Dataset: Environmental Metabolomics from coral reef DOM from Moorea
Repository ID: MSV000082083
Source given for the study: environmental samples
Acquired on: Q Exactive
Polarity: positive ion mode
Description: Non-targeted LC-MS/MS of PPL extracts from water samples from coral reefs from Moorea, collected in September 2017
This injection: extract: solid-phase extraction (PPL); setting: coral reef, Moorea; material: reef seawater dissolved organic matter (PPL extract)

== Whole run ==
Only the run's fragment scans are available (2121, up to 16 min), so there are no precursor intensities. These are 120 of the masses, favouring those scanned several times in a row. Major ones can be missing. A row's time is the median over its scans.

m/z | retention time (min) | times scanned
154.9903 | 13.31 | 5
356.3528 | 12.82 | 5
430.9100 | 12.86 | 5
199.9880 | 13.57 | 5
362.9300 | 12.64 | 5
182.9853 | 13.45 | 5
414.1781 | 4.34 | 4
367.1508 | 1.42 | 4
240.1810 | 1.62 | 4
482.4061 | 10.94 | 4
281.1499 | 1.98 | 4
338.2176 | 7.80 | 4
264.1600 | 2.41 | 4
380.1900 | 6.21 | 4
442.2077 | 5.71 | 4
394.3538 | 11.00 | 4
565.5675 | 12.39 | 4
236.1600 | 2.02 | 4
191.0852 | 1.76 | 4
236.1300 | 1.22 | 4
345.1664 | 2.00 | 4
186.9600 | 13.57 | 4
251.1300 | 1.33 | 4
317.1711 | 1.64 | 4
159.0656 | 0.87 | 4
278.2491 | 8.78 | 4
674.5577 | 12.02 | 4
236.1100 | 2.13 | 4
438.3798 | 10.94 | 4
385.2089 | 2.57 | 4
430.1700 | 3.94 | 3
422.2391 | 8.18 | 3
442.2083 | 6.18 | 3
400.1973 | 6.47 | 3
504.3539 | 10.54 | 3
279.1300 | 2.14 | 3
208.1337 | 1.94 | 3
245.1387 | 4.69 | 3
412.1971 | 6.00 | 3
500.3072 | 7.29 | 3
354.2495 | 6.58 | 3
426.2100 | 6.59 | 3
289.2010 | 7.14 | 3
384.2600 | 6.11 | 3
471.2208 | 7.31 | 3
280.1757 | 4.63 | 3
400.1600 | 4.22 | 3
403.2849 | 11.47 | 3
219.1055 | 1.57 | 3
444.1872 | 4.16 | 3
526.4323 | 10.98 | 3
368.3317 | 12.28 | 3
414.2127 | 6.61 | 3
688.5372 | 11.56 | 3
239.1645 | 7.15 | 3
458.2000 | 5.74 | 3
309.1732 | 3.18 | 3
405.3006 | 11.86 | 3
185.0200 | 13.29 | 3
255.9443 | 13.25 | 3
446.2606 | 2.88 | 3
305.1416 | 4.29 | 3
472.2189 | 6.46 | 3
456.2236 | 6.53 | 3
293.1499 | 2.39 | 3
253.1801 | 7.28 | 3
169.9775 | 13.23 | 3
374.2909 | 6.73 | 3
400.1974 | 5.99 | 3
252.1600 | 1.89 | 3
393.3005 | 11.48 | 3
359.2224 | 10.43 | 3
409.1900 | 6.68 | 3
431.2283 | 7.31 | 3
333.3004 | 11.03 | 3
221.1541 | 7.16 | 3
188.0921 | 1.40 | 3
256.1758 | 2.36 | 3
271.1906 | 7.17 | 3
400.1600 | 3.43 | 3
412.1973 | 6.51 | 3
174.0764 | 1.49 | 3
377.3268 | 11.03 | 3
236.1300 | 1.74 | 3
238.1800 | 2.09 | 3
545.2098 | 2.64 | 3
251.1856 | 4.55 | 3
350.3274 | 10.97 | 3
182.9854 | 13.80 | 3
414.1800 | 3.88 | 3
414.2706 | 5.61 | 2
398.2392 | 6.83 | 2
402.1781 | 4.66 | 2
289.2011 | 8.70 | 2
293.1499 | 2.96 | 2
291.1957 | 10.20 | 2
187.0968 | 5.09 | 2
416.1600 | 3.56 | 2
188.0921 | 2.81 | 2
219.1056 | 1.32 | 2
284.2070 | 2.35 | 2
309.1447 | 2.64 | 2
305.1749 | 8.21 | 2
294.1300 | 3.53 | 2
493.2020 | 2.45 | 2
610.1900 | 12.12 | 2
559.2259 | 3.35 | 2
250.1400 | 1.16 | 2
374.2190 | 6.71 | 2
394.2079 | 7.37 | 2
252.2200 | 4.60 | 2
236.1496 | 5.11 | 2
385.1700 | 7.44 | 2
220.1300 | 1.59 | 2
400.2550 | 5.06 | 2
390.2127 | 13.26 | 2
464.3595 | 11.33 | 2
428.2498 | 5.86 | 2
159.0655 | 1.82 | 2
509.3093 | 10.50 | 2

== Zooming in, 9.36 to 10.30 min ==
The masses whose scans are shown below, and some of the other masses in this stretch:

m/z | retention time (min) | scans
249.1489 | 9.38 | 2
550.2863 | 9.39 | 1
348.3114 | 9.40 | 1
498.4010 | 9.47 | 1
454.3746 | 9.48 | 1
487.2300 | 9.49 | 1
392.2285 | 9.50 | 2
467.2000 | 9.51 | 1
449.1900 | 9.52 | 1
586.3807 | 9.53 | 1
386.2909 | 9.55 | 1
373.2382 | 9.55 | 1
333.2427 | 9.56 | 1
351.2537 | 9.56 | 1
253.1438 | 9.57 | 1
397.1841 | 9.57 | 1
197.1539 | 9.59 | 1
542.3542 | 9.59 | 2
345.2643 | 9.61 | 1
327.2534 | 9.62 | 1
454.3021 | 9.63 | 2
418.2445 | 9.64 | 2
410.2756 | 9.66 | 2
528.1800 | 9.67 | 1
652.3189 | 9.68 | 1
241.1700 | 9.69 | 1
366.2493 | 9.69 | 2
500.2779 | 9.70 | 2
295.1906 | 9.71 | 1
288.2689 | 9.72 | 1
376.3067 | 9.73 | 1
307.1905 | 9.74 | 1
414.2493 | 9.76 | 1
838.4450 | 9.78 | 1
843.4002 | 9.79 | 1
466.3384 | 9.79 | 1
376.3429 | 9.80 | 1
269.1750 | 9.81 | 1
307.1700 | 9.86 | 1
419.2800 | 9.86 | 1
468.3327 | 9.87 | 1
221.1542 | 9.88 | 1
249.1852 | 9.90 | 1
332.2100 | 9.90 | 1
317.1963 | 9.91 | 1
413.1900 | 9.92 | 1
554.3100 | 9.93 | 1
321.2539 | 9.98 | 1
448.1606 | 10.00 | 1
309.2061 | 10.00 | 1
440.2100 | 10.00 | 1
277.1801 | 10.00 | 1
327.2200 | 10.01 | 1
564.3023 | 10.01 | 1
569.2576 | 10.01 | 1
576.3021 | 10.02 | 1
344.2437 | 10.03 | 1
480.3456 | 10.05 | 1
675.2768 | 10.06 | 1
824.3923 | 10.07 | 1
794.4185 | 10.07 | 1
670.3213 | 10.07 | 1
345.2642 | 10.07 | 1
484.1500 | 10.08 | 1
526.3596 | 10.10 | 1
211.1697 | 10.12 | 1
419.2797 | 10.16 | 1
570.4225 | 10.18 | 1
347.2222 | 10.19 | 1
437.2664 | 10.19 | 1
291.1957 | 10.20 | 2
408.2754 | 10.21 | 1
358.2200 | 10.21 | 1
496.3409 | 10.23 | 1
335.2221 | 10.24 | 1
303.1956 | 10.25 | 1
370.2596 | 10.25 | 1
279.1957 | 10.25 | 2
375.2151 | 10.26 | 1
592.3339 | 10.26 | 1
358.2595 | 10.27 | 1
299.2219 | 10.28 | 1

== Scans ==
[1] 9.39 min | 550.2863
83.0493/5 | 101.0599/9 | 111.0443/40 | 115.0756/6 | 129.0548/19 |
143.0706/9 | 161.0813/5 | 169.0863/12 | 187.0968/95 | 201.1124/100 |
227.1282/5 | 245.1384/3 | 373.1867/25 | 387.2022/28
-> Likely formula C25H40O12 ([M+NH4]+, ion C25H44NO12+).
Peak assignments: m/z 387.2022 C19H31O8+; m/z 373.1867 C18H29O8+; m/z 227.1282 C12H19O4+; m/z 201.1124 C10H17O4+; m/z 187.0968 C9H15O4+; m/z 169.0863 C9H13O3+; m/z 161.0813 C7H13O4+; m/z 143.0706 C7H11O3+; m/z 129.0548 C6H9O3+; m/z 115.0756 C6H11O2+; m/z 111.0443 C6H7O2+; m/z 101.0599 C5H9O2+; m/z 83.0493 C5H7O+

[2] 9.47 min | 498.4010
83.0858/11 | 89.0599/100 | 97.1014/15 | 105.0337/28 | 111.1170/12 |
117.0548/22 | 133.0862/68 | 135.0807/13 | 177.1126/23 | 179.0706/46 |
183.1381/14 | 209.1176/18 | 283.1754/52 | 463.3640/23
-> Likely formula C25H52O8 ([M+NH4]+, ion C25H56NO8+).
Peak assignments: m/z 463.3640 C25H51O7+ (loss of H2O + NH3); m/z 283.1754 C12H27O7+; m/z 209.1176 C12H17O3+; m/z 183.1381 C11H19O2+; m/z 179.0706 C10H11O3+; m/z 177.1126 C8H17O4+; m/z 135.0807 C9H11O+; m/z 133.0862 C6H13O3+; m/z 117.0548 C5H9O3+; m/z 111.1170 C8H15+; m/z 105.0337 C7H5O+; m/z 97.1014 C7H13+; m/z 89.0599 C4H9O2+; m/z 83.0858 C6H11+

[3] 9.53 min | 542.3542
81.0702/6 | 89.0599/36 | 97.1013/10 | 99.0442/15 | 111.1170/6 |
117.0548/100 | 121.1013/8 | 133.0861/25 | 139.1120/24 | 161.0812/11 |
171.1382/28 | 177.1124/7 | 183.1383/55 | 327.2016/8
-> Likely formula C25H48O11 ([M+NH4]+, ion C25H52NO11+).
Peak assignments: m/z 327.2016 C14H31O8+; m/z 183.1383 C11H19O2+; m/z 177.1124 C8H17O4+; m/z 171.1382 C10H19O2+; m/z 161.0812 C7H13O4+; m/z 139.1120 C9H15O+; m/z 133.0861 C6H13O3+; m/z 121.1013 C9H13+; m/z 117.0548 C5H9O3+; m/z 111.1170 C8H15+; m/z 99.0442 C5H7O2+; m/z 97.1013 C7H13+; m/z 89.0599 C4H9O2+; m/z 81.0702 C6H9+

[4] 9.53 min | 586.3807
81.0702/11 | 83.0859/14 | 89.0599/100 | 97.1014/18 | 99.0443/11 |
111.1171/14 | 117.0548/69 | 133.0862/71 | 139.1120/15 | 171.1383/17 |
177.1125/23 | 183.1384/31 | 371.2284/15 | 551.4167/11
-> Likely formula C27H52O12 ([M+NH4]+, ion C27H56NO12+).
Peak assignments: m/z 371.2284 C16H35O9+; m/z 183.1384 C11H19O2+; m/z 177.1125 C8H17O4+; m/z 171.1383 C10H19O2+; m/z 139.1120 C9H15O+; m/z 133.0862 C6H13O3+; m/z 117.0548 C5H9O3+; m/z 111.1171 C8H15+; m/z 99.0443 C5H7O2+; m/z 97.1014 C7H13+; m/z 89.0599 C4H9O2+; m/z 83.0859 C6H11+; m/z 81.0702 C6H9+

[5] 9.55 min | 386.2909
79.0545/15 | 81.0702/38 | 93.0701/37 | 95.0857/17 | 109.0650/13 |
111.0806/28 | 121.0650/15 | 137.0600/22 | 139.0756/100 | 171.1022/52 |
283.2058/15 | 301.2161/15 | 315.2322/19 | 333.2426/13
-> Composition C21H40NO5+; not identified further.
Peak assignments: m/z 333.2426 C21H33O3+ (loss of 2 H2O + NH3); m/z 315.2322 C21H31O2+; m/z 301.2161 C20H29O2+; m/z 283.2058 C20H27O+; m/z 171.1022 C9H15O3+; m/z 139.0756 C8H11O2+; m/z 137.0600 C8H9O2+; m/z 121.0650 C8H9O+; m/z 111.0806 C7H11O+; m/z 109.0650 C7H9O+; m/z 95.0857 C7H11+; m/z 93.0701 C7H9+; m/z 81.0702 C6H9+; m/z 79.0545 C6H7+

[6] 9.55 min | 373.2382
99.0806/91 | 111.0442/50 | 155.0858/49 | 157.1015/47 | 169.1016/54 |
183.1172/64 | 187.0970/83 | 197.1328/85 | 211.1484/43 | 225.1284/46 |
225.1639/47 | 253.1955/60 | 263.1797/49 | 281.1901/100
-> Composition C23H33O4+; not identified further.
Peak assignments: m/z 281.1901 C20H25O+ (loss of C3H8O3); m/z 263.1797 C20H23+; m/z 253.1955 C19H25+; m/z 225.1639 C17H21+; m/z 225.1284 C16H17O+; m/z 211.1484 C16H19+; m/z 197.1328 C15H17+; m/z 187.0970 C9H15O4+; m/z 183.1172 C14H15+; m/z 169.1016 C13H13+; m/z 157.1015 C12H13+; m/z 155.0858 C12H11+; m/z 111.0442 C6H7O2+; m/z 99.0806 C6H11O+

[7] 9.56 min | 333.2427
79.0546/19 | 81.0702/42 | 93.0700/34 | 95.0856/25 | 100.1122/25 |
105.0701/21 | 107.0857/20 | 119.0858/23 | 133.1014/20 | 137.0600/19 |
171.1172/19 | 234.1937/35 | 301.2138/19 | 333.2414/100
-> Composition C21H33O3+; not identified further.
Peak assignments: m/z 333.2414 precursor; m/z 171.1172 C13H15+; m/z 137.0600 C8H9O2+; m/z 133.1014 C10H13+; m/z 119.0858 C9H11+; m/z 107.0857 C8H11+; m/z 105.0701 C8H9+; m/z 95.0856 C7H11+; m/z 93.0700 C7H9+; m/z 81.0702 C6H9+; m/z 79.0546 C6H7+

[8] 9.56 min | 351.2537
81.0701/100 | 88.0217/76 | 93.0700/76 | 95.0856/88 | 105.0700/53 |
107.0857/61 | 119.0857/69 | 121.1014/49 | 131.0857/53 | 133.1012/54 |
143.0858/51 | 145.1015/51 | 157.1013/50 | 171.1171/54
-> Likely formula C21H34O4 ([M+H]+, ion C21H35O4+).
Peak assignments: m/z 171.1171 C13H15+; m/z 157.1013 C12H13+; m/z 145.1015 C11H13+; m/z 143.0858 C11H11+; m/z 133.1012 C10H13+; m/z 131.0857 C10H11+; m/z 121.1014 C9H13+; m/z 119.0857 C9H11+; m/z 107.0857 C8H11+; m/z 105.0700 C8H9+; m/z 95.0856 C7H11+; m/z 93.0700 C7H9+; m/z 81.0701 C6H9+

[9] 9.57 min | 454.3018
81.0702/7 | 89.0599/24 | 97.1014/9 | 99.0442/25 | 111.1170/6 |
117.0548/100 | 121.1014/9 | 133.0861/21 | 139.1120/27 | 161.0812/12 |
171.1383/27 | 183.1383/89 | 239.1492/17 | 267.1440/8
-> Likely formula C21H40O9 ([M+NH4]+, ion C21H44NO9+).
Peak assignments: m/z 267.1440 C11H23O7+; m/z 239.1492 C10H23O6+; m/z 183.1383 C11H19O2+; m/z 171.1383 C10H19O2+; m/z 161.0812 C7H13O4+; m/z 139.1120 C9H15O+; m/z 133.0861 C6H13O3+; m/z 121.1014 C9H13+; m/z 117.0548 C5H9O3+; m/z 111.1170 C8H15+; m/z 99.0442 C5H7O2+; m/z 97.1014 C7H13+; m/z 89.0599 C4H9O2+; m/z 81.0702 C6H9+
Candidates for C21H40O9 [M+NH4]+, with the chance of each: COC(=O)CCCCCCCCOCCOCCOCCOCCOCC(=O)OC (in silico): 15%; something else: 85%

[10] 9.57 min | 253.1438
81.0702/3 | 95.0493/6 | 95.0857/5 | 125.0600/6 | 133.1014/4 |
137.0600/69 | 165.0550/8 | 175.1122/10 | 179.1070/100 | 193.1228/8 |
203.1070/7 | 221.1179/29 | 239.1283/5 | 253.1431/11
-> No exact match. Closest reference: Methyl jasmonate, CCC=CCC1C(=O)CCC1CC(=O)OC ([M+H]+ 225.1485), shifted by +27.9949 (+CO). So [M+H]+ of C14H20O4. The formula is firmer than the structure.
Peak assignments: m/z 253.1431 precursor; m/z 221.1179 C13H17O3+ (loss of CH4O); m/z 203.1070 C13H15O2+; m/z 193.1228 C12H17O2+ (loss of C2H4O2); m/z 179.1070 C11H15O2+ (loss of C3H6O2); m/z 175.1122 C12H15O+ (loss of C2H6O3); m/z 165.0550 C9H9O3+ (loss of C5H12O); m/z 137.0600 C8H9O2+; m/z 133.1014 C10H13+; m/z 125.0600 C7H9O2+; m/z 95.0857 C7H11+; m/z 95.0493 C6H7O+; m/z 81.0702 C6H9+

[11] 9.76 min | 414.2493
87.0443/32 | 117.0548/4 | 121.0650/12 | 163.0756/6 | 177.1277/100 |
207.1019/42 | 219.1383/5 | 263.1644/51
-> Composition C21H36NO7+; not identified further. Likely class: Benzene and substituted derivatives.
Peak assignments: m/z 263.1644 C16H23O3+; m/z 219.1383 C14H19O2+; m/z 207.1019 C12H15O3+; m/z 177.1277 C12H17O+; m/z 163.0756 C10H11O2+; m/z 121.0650 C8H9O+; m/z 87.0443 C4H7O2+

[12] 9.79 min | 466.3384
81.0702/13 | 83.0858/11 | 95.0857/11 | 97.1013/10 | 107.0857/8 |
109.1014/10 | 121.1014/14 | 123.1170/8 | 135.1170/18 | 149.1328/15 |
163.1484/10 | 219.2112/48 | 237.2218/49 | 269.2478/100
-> Likely formula C23H44O8 ([M+NH4]+, ion C23H48NO8+).
Peak assignments: m/z 269.2478 C17H33O2+; m/z 237.2218 C16H29O+; m/z 219.2112 C16H27+; m/z 163.1484 C12H19+; m/z 149.1328 C11H17+; m/z 135.1170 C10H15+; m/z 123.1170 C9H15+; m/z 121.1014 C9H13+; m/z 109.1014 C8H13+; m/z 107.0857 C8H11+; m/z 97.1013 C7H13+; m/z 95.0857 C7H11+; m/z 83.0858 C6H11+; m/z 81.0702 C6H9+

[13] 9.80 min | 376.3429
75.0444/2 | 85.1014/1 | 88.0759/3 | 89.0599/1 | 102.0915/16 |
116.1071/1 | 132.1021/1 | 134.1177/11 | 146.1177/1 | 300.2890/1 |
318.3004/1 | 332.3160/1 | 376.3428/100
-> Composition C21H46NO4+; not identified further. Likely class: Organonitrogen compounds.
Peak assignments: m/z 376.3428 precursor; m/z 332.3160 C19H42NO3+ (loss of C2H4O); m/z 318.3004 C18H40NO3+ (loss of C3H6O); m/z 146.1177 C7H16NO2+; m/z 134.1177 C6H16NO2+; m/z 132.1021 C6H14NO2+; m/z 116.1071 C6H14NO+; m/z 102.0915 C5H12NO+; m/z 88.0759 C4H10NO+; m/z 85.1014 C6H13+; m/z 75.0444 C3H7O2+

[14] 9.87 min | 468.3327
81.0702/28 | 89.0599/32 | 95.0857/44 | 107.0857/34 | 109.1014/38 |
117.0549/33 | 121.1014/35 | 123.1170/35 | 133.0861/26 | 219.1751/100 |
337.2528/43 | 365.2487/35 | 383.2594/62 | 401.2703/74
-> Likely formula C26H42O6 ([M+NH4]+, ion C26H46NO6+).
Peak assignments: m/z 401.2703 C25H37O4+; m/z 383.2594 C25H35O3+; m/z 365.2487 C25H33O2+; m/z 337.2528 C24H33O+; m/z 219.1751 C15H23O+; m/z 123.1170 C9H15+; m/z 121.1014 C9H13+; m/z 117.0549 C5H9O3+; m/z 109.1014 C8H13+; m/z 107.0857 C8H11+; m/z 95.0857 C7H11+; m/z 81.0702 C6H9+

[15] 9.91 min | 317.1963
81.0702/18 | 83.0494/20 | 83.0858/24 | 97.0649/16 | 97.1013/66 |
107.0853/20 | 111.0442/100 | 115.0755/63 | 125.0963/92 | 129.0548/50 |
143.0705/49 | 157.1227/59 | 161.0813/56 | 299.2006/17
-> Likely formula C16H28O6 ([M+H]+, ion C16H29O6+). Likely class: Fatty Acyls.
Peak assignments: m/z 161.0813 C7H13O4+; m/z 157.1227 C9H17O2+; m/z 143.0705 C7H11O3+; m/z 129.0548 C6H9O3+; m/z 125.0963 C8H13O+; m/z 115.0755 C6H11O2+; m/z 111.0442 C6H7O2+; m/z 107.0853 C8H11+; m/z 97.1013 C7H13+; m/z 97.0649 C6H9O+; m/z 83.0858 C6H11+; m/z 83.0494 C5H7O+; m/z 81.0702 C6H9+

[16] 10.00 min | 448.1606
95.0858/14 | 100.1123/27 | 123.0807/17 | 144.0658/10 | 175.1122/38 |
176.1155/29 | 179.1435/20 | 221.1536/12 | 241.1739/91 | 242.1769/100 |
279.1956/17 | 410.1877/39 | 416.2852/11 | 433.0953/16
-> By mass alone: 144.0658 C6H10NO3+, 123.0807 C8H11O+, 100.1123 C6H14N+, 95.0858 C7H11+. Formula: undetermined. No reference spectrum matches.

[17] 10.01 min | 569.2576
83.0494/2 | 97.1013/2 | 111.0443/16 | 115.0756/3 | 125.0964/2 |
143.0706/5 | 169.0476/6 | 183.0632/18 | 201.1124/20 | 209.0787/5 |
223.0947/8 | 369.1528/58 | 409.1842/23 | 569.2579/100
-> Likely formula C26H42O12 ([M+Na]+, ion C26H42NaO12+). Likely class: Carboxylic acids and derivatives.
Peak assignments: m/z 569.2579 precursor; m/z 409.1842 C19H30NaO8+; m/z 369.1528 C16H26NaO8+; m/z 223.0947 C10H16NaO4+; m/z 209.0787 C9H14NaO4+; m/z 201.1124 C10H17O4+; m/z 183.0632 C7H12NaO4+; m/z 169.0476 C6H10NaO4+; m/z 143.0706 C7H11O3+; m/z 115.0756 C6H11O2+; m/z 111.0443 C6H7O2+

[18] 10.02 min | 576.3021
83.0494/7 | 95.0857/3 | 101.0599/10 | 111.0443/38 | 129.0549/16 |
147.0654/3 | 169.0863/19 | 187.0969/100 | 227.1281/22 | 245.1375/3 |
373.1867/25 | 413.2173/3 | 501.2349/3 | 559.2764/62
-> Likely formula C27H42O12 ([M+NH4]+, ion C27H46NO12+).
Peak assignments: m/z 559.2764 C27H43O12+ (loss of NH3); m/z 373.1867 C18H29O8+; m/z 227.1281 C12H19O4+; m/z 187.0969 C9H15O4+; m/z 169.0863 C9H13O3+; m/z 129.0549 C6H9O3+; m/z 111.0443 C6H7O2+; m/z 101.0599 C5H9O2+; m/z 83.0494 C5H7O+

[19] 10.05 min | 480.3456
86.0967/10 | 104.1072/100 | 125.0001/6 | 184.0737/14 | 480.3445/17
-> Composition C24H51NO6P+; not identified further. Likely class: Glycerophospholipids.
Peak assignments: m/z 480.3445 precursor; m/z 184.0737 C5H15NO4P+; m/z 125.0001 C2H6O4P+; m/z 104.1072 C5H14NO+; m/z 86.0967 C5H12N+

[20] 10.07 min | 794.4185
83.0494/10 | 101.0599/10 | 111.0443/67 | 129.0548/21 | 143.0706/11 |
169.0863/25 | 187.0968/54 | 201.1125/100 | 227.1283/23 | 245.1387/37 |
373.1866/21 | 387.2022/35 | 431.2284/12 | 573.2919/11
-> Likely formula C37H60O17 ([M+NH4]+, ion C37H64NO17+).
Peak assignments: m/z 573.2919 C28H45O12+; m/z 431.2284 C21H35O9+; m/z 387.2022 C19H31O8+; m/z 373.1866 C18H29O8+; m/z 245.1387 C12H21O5+; m/z 227.1283 C12H19O4+; m/z 201.1125 C10H17O4+; m/z 187.0968 C9H15O4+; m/z 169.0863 C9H13O3+; m/z 143.0706 C7H11O3+; m/z 129.0548 C6H9O3+; m/z 111.0443 C6H7O2+; m/z 101.0599 C5H9O2+; m/z 83.0494 C5H7O+

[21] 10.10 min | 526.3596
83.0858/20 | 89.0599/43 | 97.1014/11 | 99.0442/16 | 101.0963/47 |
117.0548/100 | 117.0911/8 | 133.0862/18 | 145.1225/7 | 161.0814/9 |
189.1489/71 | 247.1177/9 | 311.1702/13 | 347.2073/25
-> Likely formula C25H48O10 ([M+NH4]+, ion C25H52NO10+).
Peak assignments: m/z 311.1702 C13H27O8+; m/z 247.1177 C11H19O6+; m/z 189.1489 C10H21O3+; m/z 161.0814 C7H13O4+; m/z 145.1225 C8H17O2+; m/z 133.0862 C6H13O3+; m/z 117.0911 C6H13O2+; m/z 117.0548 C5H9O3+; m/z 101.0963 C6H13O+; m/z 99.0442 C5H7O2+; m/z 97.1014 C7H13+; m/z 89.0599 C4H9O2+; m/z 83.0858 C6H11+
Candidates for C25H48O10 [M+NH4]+, with the chance of each: bis[2-[2-(2-butoxyethoxy)ethoxy]ethyl] pentanedioate, CCCCOCCOCCOCCOC(=O)CCCC(=O)OCCOCCOCCOCCCC: 18%; something else: 82%

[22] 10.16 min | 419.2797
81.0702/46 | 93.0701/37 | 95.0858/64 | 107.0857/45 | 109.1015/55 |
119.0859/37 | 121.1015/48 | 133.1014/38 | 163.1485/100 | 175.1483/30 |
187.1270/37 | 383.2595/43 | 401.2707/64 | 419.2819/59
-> Composition C25H39O5+; not identified further.
Peak assignments: m/z 419.2819 precursor; m/z 401.2707 C25H37O4+ (loss of H2O); m/z 383.2595 C25H35O3+ (loss of 2 H2O); m/z 175.1483 C13H19+; m/z 163.1485 C12H19+; m/z 133.1014 C10H13+; m/z 121.1015 C9H13+; m/z 119.0859 C9H11+; m/z 109.1015 C8H13+; m/z 107.0857 C8H11+; m/z 95.0858 C7H11+; m/z 93.0701 C7H9+; m/z 81.0702 C6H9+

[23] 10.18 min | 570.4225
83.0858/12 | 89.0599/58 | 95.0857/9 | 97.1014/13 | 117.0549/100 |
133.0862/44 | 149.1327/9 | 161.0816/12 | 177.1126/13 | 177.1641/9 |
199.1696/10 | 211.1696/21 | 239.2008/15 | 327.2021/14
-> Likely formula C28H56O10 ([M+NH4]+, ion C28H60NO10+).
Peak assignments: m/z 327.2021 C14H31O8+; m/z 239.2008 C15H27O2+; m/z 211.1696 C13H23O2+; m/z 199.1696 C12H23O2+; m/z 177.1641 C13H21+; m/z 177.1126 C8H17O4+; m/z 161.0816 C7H13O4+; m/z 149.1327 C11H17+; m/z 133.0862 C6H13O3+; m/z 117.0549 C5H9O3+; m/z 97.1014 C7H13+; m/z 95.0857 C7H11+; m/z 89.0599 C4H9O2+; m/z 83.0858 C6H11+

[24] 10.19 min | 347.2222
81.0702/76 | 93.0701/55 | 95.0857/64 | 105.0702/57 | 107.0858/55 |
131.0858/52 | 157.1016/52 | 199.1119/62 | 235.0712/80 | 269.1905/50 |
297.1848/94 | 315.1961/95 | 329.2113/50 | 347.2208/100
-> Composition C21H31O4+; not identified further.
Peak assignments: m/z 347.2208 precursor; m/z 329.2113 C21H29O3+ (loss of H2O); m/z 315.1961 C20H27O3+ (loss of CH4O); m/z 297.1848 C20H25O2+; m/z 269.1905 C19H25O+ (loss of C2H6O3); m/z 199.1119 C14H15O+; m/z 157.1016 C12H13+; m/z 131.0858 C10H11+; m/z 107.0858 C8H11+; m/z 105.0702 C8H9+; m/z 95.0857 C7H11+; m/z 93.0701 C7H9+; m/z 81.0702 C6H9+

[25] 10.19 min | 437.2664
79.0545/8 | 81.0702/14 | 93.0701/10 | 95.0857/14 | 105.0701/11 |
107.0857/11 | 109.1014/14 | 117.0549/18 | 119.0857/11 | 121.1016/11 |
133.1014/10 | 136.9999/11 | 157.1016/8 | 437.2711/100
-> Tentative formulas, best first: C21H42O7P+, score 0.54; C26H38NaO4+, score 0.10. If right, neutral C21H41O7P, [M+H]+. If C21H42O7P+: peaks explained: 157.1016 C12H13+, 136.9999 C3H6O4P+, 133.1014 C10H13+, 121.1016 C9H13+, 119.0857 C9H11+, 117.0549 C5H9O3+, 109.1014 C8H13+, 107.0857 C8H11+, 105.0701 C8H9+, 95.0857 C7H11+, 93.0701 C7H9+, 81.0702 C6H9+, 79.0545 C6H7+. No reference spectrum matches.

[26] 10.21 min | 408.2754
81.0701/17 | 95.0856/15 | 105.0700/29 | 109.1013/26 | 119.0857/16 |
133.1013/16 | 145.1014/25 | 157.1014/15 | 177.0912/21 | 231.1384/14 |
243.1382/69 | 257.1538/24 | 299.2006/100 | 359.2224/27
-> Likely formula C23H34O5 ([M+NH4]+, ion C23H38NO5+).
Peak assignments: m/z 359.2224 C22H31O4+; m/z 299.2006 C20H27O2+; m/z 231.1384 C15H19O2+; m/z 177.0912 C11H13O2+; m/z 157.1014 C12H13+; m/z 145.1014 C11H13+; m/z 133.1013 C10H13+; m/z 119.0857 C9H11+; m/z 109.1013 C8H13+; m/z 105.0700 C8H9+; m/z 95.0856 C7H11+; m/z 81.0701 C6H9+

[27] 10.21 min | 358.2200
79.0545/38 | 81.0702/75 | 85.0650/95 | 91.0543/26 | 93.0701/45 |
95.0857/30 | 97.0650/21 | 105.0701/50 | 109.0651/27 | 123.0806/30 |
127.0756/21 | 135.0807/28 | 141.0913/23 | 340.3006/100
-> By mass alone: 141.0913 C8H13O2+, 135.0807 C9H11O+, 127.0756 C7H11O2+, 123.0806 C8H11O+, 109.0651 C7H9O+, 105.0701 C8H9+, 97.0650 C6H9O+, 95.0857 C7H11+, 93.0701 C7H9+, 91.0543 C7H7+, 85.0650 C5H9O+, 81.0702 C6H9+, 79.0545 C6H7+. Formula: undetermined. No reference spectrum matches.

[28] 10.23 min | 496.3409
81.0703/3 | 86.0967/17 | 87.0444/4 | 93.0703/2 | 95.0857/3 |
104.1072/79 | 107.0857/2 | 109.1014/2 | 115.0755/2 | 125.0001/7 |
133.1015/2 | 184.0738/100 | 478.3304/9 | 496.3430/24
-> Fragments are those of a lysophosphatidylcholine. Mass fits LPC 16:0, C24H50NO7P, as [M+H]+.
Peak assignments: m/z 496.3430 precursor; m/z 478.3304 C24H49NO6P+ (loss of H2O); m/z 184.0738 C5H15NO4P+; m/z 125.0001 C2H6O4P+; m/z 104.1072 C5H14NO+; m/z 86.0967 C5H12N+

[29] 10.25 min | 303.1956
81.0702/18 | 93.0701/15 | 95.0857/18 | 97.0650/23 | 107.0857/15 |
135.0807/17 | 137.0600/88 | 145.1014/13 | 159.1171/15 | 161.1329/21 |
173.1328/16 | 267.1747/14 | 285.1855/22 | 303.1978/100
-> Composition C19H27O3+; not identified further. Likely class: Steroids and steroid derivatives.
Peak assignments: m/z 303.1978 precursor; m/z 285.1855 C19H25O2+ (loss of H2O); m/z 267.1747 C19H23O+ (loss of 2 H2O); m/z 173.1328 C13H17+; m/z 161.1329 C12H17+; m/z 159.1171 C12H15+; m/z 145.1014 C11H13+; m/z 137.0600 C8H9O2+; m/z 135.0807 C9H11O+; m/z 107.0857 C8H11+; m/z 97.0650 C6H9O+; m/z 95.0857 C7H11+; m/z 93.0701 C7H9+; m/z 81.0702 C6H9+

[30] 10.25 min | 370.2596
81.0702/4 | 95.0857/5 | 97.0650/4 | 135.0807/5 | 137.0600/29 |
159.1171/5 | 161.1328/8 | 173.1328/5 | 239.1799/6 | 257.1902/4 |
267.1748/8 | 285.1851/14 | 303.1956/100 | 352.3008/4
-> Likely formula C20H32O5 ([M+NH4]+, ion C20H36NO5+).
Peak assignments: m/z 303.1956 C19H27O3+; m/z 285.1851 C19H25O2+; m/z 267.1748 C19H23O+; m/z 257.1902 C18H25O+; m/z 239.1799 C18H23+; m/z 173.1328 C13H17+; m/z 161.1328 C12H17+; m/z 159.1171 C12H15+; m/z 137.0600 C8H9O2+; m/z 135.0807 C9H11O+; m/z 95.0857 C7H11+; m/z 81.0702 C6H9+

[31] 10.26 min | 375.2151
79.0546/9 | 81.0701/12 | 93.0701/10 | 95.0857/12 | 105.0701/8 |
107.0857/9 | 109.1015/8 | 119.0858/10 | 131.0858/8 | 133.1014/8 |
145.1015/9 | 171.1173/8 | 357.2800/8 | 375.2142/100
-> Comes out with scan 30, and the two masses fit one molecule, C20H32O5, as [M+NH4]+ there and [M+Na]+ here. That would make the ion C20H32NaO5+.
Peak assignments: m/z 375.2142 precursor; m/z 171.1173 C13H15+; m/z 145.1015 C11H13+; m/z 133.1014 C10H13+; m/z 131.0858 C10H11+; m/z 119.0858 C9H11+; m/z 109.1015 C8H13+; m/z 107.0857 C8H11+; m/z 105.0701 C8H9+; m/z 95.0857 C7H11+; m/z 93.0701 C7H9+; m/z 81.0701 C6H9+; m/z 79.0546 C6H7+

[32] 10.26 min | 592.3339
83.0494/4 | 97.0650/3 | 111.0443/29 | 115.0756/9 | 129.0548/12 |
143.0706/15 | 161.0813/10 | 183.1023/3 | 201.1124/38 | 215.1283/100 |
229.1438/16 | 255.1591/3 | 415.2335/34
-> Likely formula C28H46O12 ([M+NH4]+, ion C28H50NO12+).
Peak assignments: m/z 415.2335 C21H35O8+; m/z 229.1438 C12H21O4+; m/z 215.1283 C11H19O4+; m/z 201.1124 C10H17O4+; m/z 161.0813 C7H13O4+; m/z 143.0706 C7H11O3+; m/z 129.0548 C6H9O3+; m/z 115.0756 C6H11O2+; m/z 111.0443 C6H7O2+; m/z 83.0494 C5H7O+

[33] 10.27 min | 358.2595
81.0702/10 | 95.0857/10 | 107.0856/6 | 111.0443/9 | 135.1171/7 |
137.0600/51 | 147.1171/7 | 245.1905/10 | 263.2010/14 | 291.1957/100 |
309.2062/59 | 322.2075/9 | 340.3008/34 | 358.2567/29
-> Likely formula C19H32O5 ([M+NH4]+, ion C19H36NO5+).
Peak assignments: m/z 358.2567 precursor; m/z 309.2062 C18H29O4+; m/z 291.1957 C18H27O3+; m/z 263.2010 C17H27O2+; m/z 245.1905 C17H25O+; m/z 147.1171 C11H15+; m/z 137.0600 C8H9O2+; m/z 135.1171 C10H15+; m/z 111.0443 C6H7O2+; m/z 107.0856 C8H11+; m/z 95.0857 C7H11+; m/z 81.0702 C6H9+

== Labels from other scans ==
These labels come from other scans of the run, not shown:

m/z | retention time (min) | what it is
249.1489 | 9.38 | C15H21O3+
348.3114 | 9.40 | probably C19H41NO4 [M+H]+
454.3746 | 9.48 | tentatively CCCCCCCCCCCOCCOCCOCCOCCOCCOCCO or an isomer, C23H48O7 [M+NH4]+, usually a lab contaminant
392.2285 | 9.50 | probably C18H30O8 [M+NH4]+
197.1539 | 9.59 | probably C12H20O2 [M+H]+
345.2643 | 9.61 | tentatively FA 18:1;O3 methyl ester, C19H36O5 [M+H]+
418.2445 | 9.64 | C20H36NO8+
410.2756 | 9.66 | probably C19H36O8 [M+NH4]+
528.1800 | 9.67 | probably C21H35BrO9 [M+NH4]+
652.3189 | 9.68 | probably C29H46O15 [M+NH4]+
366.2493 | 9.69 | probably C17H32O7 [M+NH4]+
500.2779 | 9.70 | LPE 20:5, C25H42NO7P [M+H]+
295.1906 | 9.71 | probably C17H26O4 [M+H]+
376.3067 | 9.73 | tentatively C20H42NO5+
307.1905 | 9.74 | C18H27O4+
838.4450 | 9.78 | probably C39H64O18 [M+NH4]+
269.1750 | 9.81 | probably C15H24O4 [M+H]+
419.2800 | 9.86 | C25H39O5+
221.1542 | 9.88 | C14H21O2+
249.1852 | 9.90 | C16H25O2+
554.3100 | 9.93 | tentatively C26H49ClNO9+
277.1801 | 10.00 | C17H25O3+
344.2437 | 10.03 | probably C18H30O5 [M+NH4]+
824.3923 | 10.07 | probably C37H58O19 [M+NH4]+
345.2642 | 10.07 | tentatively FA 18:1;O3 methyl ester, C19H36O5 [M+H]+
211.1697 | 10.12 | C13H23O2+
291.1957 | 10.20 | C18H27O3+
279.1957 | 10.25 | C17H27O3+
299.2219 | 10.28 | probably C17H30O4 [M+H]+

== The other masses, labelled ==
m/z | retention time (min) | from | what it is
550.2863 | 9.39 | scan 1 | probably C25H40O12 [M+NH4]+
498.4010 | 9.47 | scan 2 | probably C25H52O8 [M+NH4]+
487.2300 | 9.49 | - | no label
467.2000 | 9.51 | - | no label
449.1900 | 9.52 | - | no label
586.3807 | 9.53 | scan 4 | probably C27H52O12 [M+NH4]+
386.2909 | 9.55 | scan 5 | C21H40NO5+
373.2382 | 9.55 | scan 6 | C23H33O4+
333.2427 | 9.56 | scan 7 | C21H33O3+
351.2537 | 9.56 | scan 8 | probably C21H34O4 [M+H]+
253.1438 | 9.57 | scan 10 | probably C14H20O4 [M+H]+
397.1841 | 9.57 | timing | probably [M+Na]+ of the molecule that gives 392.2285 (C18H30O8)
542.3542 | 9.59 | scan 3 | probably C25H48O11 [M+NH4]+
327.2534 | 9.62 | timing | probably [M+H-H2O]+ of the molecule that gives 345.2643 (tentatively FA 18:1;O3 methyl ester)
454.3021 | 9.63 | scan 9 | probably C21H40O9 [M+NH4]+
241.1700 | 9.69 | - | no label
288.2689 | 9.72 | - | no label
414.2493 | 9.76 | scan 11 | C21H36NO7+
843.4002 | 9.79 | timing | probably [M+Na]+ of the molecule that gives 838.4450 (C39H64O18)
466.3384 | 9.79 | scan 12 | probably C23H44O8 [M+NH4]+
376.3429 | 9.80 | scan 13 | C21H46NO4+
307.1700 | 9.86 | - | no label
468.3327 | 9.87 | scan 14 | probably C26H42O6 [M+NH4]+
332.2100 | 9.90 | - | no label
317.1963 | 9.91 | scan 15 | probably C16H28O6 [M+H]+
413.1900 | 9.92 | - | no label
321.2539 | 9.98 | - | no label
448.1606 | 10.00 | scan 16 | no label
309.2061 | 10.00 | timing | probably [M+H-H2O]+ of the molecule that gives 344.2437 (C18H30O5)
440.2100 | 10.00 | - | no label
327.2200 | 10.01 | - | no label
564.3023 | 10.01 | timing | probably [M+NH4]+ of the molecule that gives 569.2576 (C26H42O12)
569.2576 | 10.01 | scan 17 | probably C26H42O12 [M+Na]+
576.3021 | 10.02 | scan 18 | probably C27H42O12 [M+NH4]+
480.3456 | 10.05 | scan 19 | C24H51NO6P+
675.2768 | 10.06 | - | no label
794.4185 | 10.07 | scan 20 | probably C37H60O17 [M+NH4]+
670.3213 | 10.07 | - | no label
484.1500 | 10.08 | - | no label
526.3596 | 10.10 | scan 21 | probably C25H48O10 [M+NH4]+
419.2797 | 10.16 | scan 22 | C25H39O5+
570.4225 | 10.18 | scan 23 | probably C28H56O10 [M+NH4]+
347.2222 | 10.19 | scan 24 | C21H31O4+
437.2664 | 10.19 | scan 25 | no label
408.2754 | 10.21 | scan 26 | probably C23H34O5 [M+NH4]+
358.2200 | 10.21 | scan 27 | no label
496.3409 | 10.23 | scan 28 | LPC 16:0, C24H50NO7P [M+H]+
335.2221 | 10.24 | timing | probably [M+H-H2O]+ of the molecule that gives 370.2596 (C20H32O5)
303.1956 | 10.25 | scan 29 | C19H27O3+
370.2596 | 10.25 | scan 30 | probably C20H32O5 [M+NH4]+
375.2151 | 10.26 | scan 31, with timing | probably [M+Na]+ of the molecule that gives 370.2596 (C20H32O5)
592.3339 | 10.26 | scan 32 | probably C28H46O12 [M+NH4]+
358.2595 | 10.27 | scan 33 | probably C19H32O5 [M+NH4]+

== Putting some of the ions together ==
- At 9.50 min, 2 masses probably come from one molecule, C18H30O8: 392.2285 [M+NH4]+ and 397.1841 [M+Na]+.
- At 9.61 min, 2 masses probably come from one molecule, tentatively FA 18:1;O3 methyl ester (C19H36O5): 345.2643 [M+H]+ and 327.2534 [M+H-H2O]+.
- At 9.78 min, 2 masses probably come from one molecule, C39H64O18: 838.4450 [M+NH4]+ and 843.4002 [M+Na]+.
- At 10.01 min, 2 masses probably come from one molecule, C26H42O12: 569.2576 [M+Na]+ and 564.3023 [M+NH4]+.
- At 10.03 min, 2 masses probably come from one molecule, C18H30O5: 344.2437 [M+NH4]+ and 309.2061 [M+H-H2O]+.
- At 10.25 min, 3 masses probably come from one molecule, C20H32O5: 370.2596 [M+NH4]+, 375.2151 [M+Na]+ and 335.2221 [M+H-H2O]+.